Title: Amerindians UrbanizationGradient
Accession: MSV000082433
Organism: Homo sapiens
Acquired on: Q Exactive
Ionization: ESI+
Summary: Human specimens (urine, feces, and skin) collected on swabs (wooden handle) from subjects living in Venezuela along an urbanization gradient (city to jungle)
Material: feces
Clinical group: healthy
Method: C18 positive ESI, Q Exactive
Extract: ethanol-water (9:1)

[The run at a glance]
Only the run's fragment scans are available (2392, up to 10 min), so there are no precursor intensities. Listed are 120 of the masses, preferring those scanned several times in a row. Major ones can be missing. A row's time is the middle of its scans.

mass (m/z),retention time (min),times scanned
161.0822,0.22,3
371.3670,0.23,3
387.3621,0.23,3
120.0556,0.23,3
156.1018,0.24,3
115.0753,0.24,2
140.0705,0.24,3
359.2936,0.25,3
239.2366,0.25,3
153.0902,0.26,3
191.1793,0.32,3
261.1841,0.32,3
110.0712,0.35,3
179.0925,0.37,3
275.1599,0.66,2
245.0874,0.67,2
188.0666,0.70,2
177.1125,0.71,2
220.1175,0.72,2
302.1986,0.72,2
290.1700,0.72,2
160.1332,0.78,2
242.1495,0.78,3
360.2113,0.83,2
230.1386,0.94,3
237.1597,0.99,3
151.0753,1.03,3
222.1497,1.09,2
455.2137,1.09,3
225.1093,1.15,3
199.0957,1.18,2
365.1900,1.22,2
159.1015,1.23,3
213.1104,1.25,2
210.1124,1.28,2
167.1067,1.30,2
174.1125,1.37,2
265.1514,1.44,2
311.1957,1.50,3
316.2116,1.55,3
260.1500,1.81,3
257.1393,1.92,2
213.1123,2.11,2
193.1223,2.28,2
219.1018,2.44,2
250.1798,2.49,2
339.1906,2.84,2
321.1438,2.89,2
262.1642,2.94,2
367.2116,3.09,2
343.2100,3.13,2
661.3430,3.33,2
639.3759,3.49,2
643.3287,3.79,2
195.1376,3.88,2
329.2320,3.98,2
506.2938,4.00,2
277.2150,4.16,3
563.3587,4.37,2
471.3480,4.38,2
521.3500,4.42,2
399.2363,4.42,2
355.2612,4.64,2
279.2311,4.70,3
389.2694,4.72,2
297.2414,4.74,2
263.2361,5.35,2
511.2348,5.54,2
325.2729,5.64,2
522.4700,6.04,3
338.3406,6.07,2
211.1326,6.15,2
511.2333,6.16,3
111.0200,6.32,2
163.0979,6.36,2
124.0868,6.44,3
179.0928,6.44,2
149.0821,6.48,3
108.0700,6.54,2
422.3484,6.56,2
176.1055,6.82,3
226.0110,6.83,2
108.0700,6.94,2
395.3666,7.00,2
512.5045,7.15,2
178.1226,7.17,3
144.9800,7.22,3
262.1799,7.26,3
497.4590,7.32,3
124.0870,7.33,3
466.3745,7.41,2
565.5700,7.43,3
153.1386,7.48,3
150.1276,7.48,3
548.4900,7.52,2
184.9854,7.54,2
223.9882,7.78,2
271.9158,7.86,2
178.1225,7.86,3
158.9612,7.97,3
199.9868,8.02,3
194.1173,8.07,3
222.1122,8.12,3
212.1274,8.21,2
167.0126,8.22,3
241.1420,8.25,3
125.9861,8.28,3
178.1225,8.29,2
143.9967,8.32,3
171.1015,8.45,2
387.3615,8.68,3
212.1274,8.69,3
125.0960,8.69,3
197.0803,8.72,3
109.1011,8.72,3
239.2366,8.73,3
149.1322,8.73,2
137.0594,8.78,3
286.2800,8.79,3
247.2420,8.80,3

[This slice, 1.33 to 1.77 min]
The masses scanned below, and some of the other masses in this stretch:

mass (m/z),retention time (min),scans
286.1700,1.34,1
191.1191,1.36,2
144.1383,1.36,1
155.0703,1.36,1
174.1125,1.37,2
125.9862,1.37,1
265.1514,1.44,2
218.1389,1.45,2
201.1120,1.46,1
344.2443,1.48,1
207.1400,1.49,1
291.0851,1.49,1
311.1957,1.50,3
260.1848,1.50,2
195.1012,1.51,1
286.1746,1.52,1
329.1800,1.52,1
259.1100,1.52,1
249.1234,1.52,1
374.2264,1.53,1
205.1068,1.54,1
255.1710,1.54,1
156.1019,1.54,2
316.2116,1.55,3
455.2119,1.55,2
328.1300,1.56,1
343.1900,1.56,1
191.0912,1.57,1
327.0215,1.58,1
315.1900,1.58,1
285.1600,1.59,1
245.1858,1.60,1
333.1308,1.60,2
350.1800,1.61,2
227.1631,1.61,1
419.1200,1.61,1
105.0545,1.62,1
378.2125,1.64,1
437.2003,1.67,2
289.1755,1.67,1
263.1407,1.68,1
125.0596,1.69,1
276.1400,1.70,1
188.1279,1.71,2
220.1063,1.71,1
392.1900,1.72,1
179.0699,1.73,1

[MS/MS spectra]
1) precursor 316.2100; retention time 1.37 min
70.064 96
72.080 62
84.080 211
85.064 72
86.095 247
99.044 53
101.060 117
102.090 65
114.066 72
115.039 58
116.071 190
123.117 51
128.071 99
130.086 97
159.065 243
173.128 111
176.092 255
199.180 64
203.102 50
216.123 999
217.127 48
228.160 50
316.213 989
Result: Fragments: 216.123 C10H18NO4+, 176.092 C7H14NO4+, 159.065 C7H11O4+, 116.071 C5H10NO2+, 86.095 C5H12N+, 84.080 C5H10N+. Tentatively COC(=O)CCC(=O)OCCN1C(C)(C)CC(O)CC1(C)C (C16H29NO5, [M+H]+). Confidence 0.55.
Chance of each structure for C16H29NO5 [M+H]+: 0.55 COC(=O)CCC(=O)OCCN1C(C)(C)CC(O)CC1(C)C; 0.04 C=C(CC(=O)OC)OOCCN1C(C)(C)CC(O)CC1(C)C; 0.41 something else

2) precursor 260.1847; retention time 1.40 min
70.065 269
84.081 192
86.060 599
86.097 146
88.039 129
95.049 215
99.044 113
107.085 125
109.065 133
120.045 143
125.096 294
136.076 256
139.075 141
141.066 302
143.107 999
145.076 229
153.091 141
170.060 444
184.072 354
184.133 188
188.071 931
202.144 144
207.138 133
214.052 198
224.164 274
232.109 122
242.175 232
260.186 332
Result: Neutral losses: H2O to 242.175, 2 H2O to 224.164. By mass alone: 88.039 C3H6NO2+, 86.097 C5H12N+, 86.060 C4H8NO+, 84.081 C5H10N+, 70.065 C4H8N+.

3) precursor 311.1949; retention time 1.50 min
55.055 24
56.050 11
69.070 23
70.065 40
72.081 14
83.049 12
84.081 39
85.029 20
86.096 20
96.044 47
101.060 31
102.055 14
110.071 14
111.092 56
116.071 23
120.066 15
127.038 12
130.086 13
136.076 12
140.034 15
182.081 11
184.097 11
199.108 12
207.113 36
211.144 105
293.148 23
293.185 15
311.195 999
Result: Neutral losses: H2O to 293.185. Ion formula probably C16H27N2O4+. The call may need more than this one scan. Confidence 0.54.

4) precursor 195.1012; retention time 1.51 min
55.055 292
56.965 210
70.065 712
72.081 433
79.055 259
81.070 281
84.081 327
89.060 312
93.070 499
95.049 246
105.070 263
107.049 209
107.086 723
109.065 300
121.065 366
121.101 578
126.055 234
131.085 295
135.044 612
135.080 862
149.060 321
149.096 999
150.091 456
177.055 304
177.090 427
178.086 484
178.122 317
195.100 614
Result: Neutral losses: H2O to 177.090, CH2O2 to 149.096, C2H6O to 149.060, C2H4O2 to 135.080. By mass alone: 107.086 C8H11+, 93.070 C7H9+, 84.081 C5H10N+, 72.081 C4H10N+, 70.065 C4H8N+.

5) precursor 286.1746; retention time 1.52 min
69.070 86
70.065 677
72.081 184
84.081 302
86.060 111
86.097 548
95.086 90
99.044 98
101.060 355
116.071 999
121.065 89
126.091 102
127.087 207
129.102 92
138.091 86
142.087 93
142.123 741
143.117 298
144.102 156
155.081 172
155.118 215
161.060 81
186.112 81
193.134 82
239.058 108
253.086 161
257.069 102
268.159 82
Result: C13H24N3O4+; most likely C13H23N3O4 as [M+H]+. No structure assigned. A better scan would help confirm this. Confidence 0.80.
Chance of each structure for C13H23N3O4 [M+H]+: 0.33 Gly-Ile-Pro, CCC(C)C(NC(=O)CN)C(=O)N1CCCC1C(=O)O; 0.03 Gly-Leu-Pro, CC(C)CC(NC(=O)CN)C(=O)N1CCCC1C(=O)O; 0.64 something else

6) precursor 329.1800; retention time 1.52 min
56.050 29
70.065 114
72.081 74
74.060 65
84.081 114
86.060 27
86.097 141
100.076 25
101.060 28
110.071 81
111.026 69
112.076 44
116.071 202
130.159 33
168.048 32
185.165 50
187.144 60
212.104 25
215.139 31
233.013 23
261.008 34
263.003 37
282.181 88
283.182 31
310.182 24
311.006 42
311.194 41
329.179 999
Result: By mass alone: 116.071 C5H10NO2+, 86.097 C5H12N+, 84.081 C5H10N+, 72.081 C4H10N+, 70.065 C4H8N+.

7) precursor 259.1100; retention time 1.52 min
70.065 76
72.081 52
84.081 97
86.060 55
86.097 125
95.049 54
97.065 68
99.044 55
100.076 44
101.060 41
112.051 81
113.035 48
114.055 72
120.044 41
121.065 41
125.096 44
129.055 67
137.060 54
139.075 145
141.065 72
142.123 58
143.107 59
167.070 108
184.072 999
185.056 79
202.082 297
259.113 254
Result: By mass alone: 114.055 C5H8NO2+, 86.097 C5H12N+, 86.060 C4H8NO+, 84.081 C5H10N+, 70.065 C4H8N+.

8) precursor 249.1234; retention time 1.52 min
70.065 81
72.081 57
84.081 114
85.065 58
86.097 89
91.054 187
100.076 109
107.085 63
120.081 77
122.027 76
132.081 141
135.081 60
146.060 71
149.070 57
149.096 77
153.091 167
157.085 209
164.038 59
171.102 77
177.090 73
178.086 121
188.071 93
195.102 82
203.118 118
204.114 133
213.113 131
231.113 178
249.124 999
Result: Neutral losses: H2O to 231.113, CH2O2 to 203.118, C5H7NO3 to 120.081. Assigned ions: 231.113 C13H15N2O2+, 91.054 C7H7+. C13H17N2O3+; most likely C13H16N2O3 as [M+H]+. No structure assigned. Confidence 0.75.

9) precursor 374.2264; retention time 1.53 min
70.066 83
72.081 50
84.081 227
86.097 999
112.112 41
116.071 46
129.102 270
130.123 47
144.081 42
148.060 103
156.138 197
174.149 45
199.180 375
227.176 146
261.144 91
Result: Assigned ions: 227.176 C12H23N2O2+, 199.180 C11H23N2O+, 156.138 C9H18NO+, 129.102 C6H13N2O+, 86.097 C5H12N+, 84.081 C5H10N+. [M+H]+ of C17H31N3O6; a weak lead is Ile-Ile-Glu, CCC(C)C(N)C(=O)NC(C(=O)NC(CCC(=O)O)C(=O)O)C(C)CC or something close to it. Confidence 0.51.
Chance of each structure for C17H31N3O6 [M+H]+: 0.16 Ile-Ile-Glu, CCC(C)C(N)C(=O)NC(C(=O)NC(CCC(=O)O)C(=O)O)C(C)CC; 0.10 Leu-Leu-Glu, CC(C)CC(N)C(=O)NC(CC(C)C)C(=O)NC(CCC(=O)O)C(=O)O; 0.07 Ile-Leu-Glu, CCC(C)C(N)C(=O)NC(CC(C)C)C(=O)NC(CCC(=O)O)C(=O)O; 0.05 Leu-Ile-Glu, CCC(C)C(NC(=O)C(N)CC(C)C)C(=O)NC(CCC(=O)O)C(=O)O; 0.62 something else

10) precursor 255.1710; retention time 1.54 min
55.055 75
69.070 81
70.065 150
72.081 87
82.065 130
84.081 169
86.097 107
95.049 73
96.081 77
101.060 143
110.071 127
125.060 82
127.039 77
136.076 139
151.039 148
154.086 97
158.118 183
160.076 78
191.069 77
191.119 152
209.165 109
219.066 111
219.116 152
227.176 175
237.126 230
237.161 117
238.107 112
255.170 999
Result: Neutral losses: H2O to 237.161, CO to 227.176, CH2O2 to 209.165. By mass alone: 86.097 C5H12N+, 84.081 C5H10N+, 82.065 C5H8N+, 72.081 C4H10N+, 70.065 C4H8N+.

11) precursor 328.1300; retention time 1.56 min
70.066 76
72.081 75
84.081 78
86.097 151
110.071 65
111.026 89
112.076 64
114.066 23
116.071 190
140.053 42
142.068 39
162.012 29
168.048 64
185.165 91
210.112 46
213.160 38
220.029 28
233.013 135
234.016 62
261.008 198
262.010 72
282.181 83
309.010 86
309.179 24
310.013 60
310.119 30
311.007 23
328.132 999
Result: Neutral losses: H2O to 310.119. By mass alone: 116.071 C5H10NO2+, 86.097 C5H12N+, 84.081 C5H10N+, 72.081 C4H10N+, 70.066 C4H8N+.

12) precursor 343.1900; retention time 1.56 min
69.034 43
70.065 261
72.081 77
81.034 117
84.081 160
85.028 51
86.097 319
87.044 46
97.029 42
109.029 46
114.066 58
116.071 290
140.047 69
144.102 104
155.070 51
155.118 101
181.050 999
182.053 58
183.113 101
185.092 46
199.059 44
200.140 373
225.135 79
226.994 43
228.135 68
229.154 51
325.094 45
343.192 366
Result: By mass alone: 116.071 C5H10NO2+, 86.097 C5H12N+, 84.081 C5H10N+, 72.081 C4H10N+, 70.065 C4H8N+.

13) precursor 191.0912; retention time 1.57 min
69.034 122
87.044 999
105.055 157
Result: Fragments: 105.055 C4H9O3+, 87.044 C4H7O2+, 69.034 C4H5O+. C8H15O5+; most likely C8H14O5 as [M+H]+. No structure assigned. Confidence 0.96.
Chance of each structure for C8H14O5 [M+H]+: 0.26 CC(O)CC(=O)OC(C)CC(=O)O; 0.74 something else

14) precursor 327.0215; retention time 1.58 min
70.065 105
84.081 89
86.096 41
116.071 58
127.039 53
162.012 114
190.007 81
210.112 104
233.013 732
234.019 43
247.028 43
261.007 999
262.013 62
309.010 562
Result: Neutral losses: H2O to 309.010. Assigned product ions: 309.010 C11H9N4O3S2+, 247.028 C10H7N4O2S+, 233.013 C9H5N4O2S+, 162.012 C7H4N3S+, 127.039 C6H7O3+. Tentatively Hirudonucleodisulfide b, CSc1c(C(O)CO)sc2nc3[nH]c(=O)[nH]c(=O)c3nc12 (C11H10N4O4S2, [M+H]+). Confidence 0.66.
Chance of each structure for C11H10N4O4S2 [M+H]+: 0.66 Hirudonucleodisulfide b, CSc1c(C(O)CO)sc2nc3[nH]c(=O)[nH]c(=O)c3nc12; 0.34 something else

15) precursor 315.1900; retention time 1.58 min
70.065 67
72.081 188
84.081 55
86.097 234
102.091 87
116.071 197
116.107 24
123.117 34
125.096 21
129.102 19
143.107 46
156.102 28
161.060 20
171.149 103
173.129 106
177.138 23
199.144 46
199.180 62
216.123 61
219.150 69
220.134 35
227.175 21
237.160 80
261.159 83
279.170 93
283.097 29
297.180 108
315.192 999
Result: Neutral losses: H2O to 297.180, 2 H2O to 279.170, 3 H2O to 261.159. Peaks explained: 116.071 C5H10NO2+, 86.097 C5H12N+. Ion formula probably C15H27N2O5+. Confidence 0.60.

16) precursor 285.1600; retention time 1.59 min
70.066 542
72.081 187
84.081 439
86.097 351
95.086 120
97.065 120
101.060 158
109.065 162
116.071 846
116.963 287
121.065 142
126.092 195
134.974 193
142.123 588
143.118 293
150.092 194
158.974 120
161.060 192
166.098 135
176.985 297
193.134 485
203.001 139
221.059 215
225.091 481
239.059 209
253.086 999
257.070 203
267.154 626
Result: By mass alone: 95.086 C7H11+, 86.097 C5H12N+, 84.081 C5H10N+, 72.081 C4H10N+, 70.066 C4H8N+.

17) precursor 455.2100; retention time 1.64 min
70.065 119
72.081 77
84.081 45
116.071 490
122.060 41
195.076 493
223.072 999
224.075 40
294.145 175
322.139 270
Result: By mass alone: 116.071 C5H10NO2+, 72.081 C4H10N+, 70.065 C4H8N+.

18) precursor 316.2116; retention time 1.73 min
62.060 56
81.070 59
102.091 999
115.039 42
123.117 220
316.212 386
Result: Fragment formulas: 123.117 C9H15+, 102.091 C5H12NO+. C16H30NO5+; most likely C16H29NO5 as [M+H]+. No structure assigned. Confidence 0.91.
Chance of each structure for C16H29NO5 [M+H]+: 0.11 COC(=O)CCC(=O)OCCN1C(C)(C)CC(O)CC1(C)C; 0.03 CC1(C)CC(OC(=O)CCCC(=O)O)CC(C)(C)N1CCO (in silico); 0.03 COC(=O)CCC(=O)OC1CC(C)(C)N(CCO)C(C)(C)C1 (in silico); 0.83 something else

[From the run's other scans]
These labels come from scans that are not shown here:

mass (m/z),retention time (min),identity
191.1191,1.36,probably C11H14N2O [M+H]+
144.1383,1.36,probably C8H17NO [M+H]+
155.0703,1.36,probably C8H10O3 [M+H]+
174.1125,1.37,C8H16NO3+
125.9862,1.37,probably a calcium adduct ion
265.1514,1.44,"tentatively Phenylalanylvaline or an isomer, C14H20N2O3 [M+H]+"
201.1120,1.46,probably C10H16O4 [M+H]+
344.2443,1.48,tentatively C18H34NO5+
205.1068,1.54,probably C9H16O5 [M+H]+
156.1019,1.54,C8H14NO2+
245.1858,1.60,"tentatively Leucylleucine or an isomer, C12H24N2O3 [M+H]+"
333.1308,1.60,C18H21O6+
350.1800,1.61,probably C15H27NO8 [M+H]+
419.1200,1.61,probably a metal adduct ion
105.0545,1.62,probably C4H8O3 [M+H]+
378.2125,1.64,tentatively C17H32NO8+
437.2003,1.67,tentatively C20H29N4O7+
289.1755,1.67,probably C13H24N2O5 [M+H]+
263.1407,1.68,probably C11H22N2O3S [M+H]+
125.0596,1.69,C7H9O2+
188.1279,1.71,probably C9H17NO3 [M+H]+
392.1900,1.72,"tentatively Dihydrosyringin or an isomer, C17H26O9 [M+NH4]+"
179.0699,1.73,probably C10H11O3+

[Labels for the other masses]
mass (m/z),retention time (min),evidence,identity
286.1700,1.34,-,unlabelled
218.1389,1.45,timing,probably [M+NH4]+ of the molecule that gives 201.1120 (C10H16O4)
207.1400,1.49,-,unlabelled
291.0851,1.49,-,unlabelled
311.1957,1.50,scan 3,tentatively C16H27N2O4+
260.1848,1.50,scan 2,unlabelled
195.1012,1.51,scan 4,unlabelled
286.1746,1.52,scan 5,probably C13H23N3O4 [M+H]+
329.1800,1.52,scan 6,unlabelled
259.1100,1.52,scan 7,unlabelled
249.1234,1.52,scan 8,probably C13H16N2O3 [M+H]+
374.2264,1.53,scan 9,"tentatively Ile-Ile-Glu or an isomer, C17H31N3O6 [M+H]+"
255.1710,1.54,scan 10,unlabelled
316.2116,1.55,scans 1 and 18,"tentatively COC(=O)CCC(=O)OCCN1C(C)(C)CC(O)CC1(C)C, C16H29NO5 [M+H]+, usually a lab contaminant"
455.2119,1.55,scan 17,unlabelled
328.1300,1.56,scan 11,unlabelled
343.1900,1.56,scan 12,unlabelled
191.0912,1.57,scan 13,probably C8H14O5 [M+H]+
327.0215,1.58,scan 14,"tentatively Hirudonucleodisulfide b, C11H10N4O4S2 [M+H]+"
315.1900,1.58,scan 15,tentatively C15H27N2O5+
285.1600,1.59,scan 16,unlabelled
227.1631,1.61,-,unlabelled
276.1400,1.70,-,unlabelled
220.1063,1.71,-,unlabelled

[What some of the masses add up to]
- At 1.46 min, 2 masses probably come from one molecule, C10H16O4: 201.1120 [M+H]+ and 218.1389 [M+NH4]+.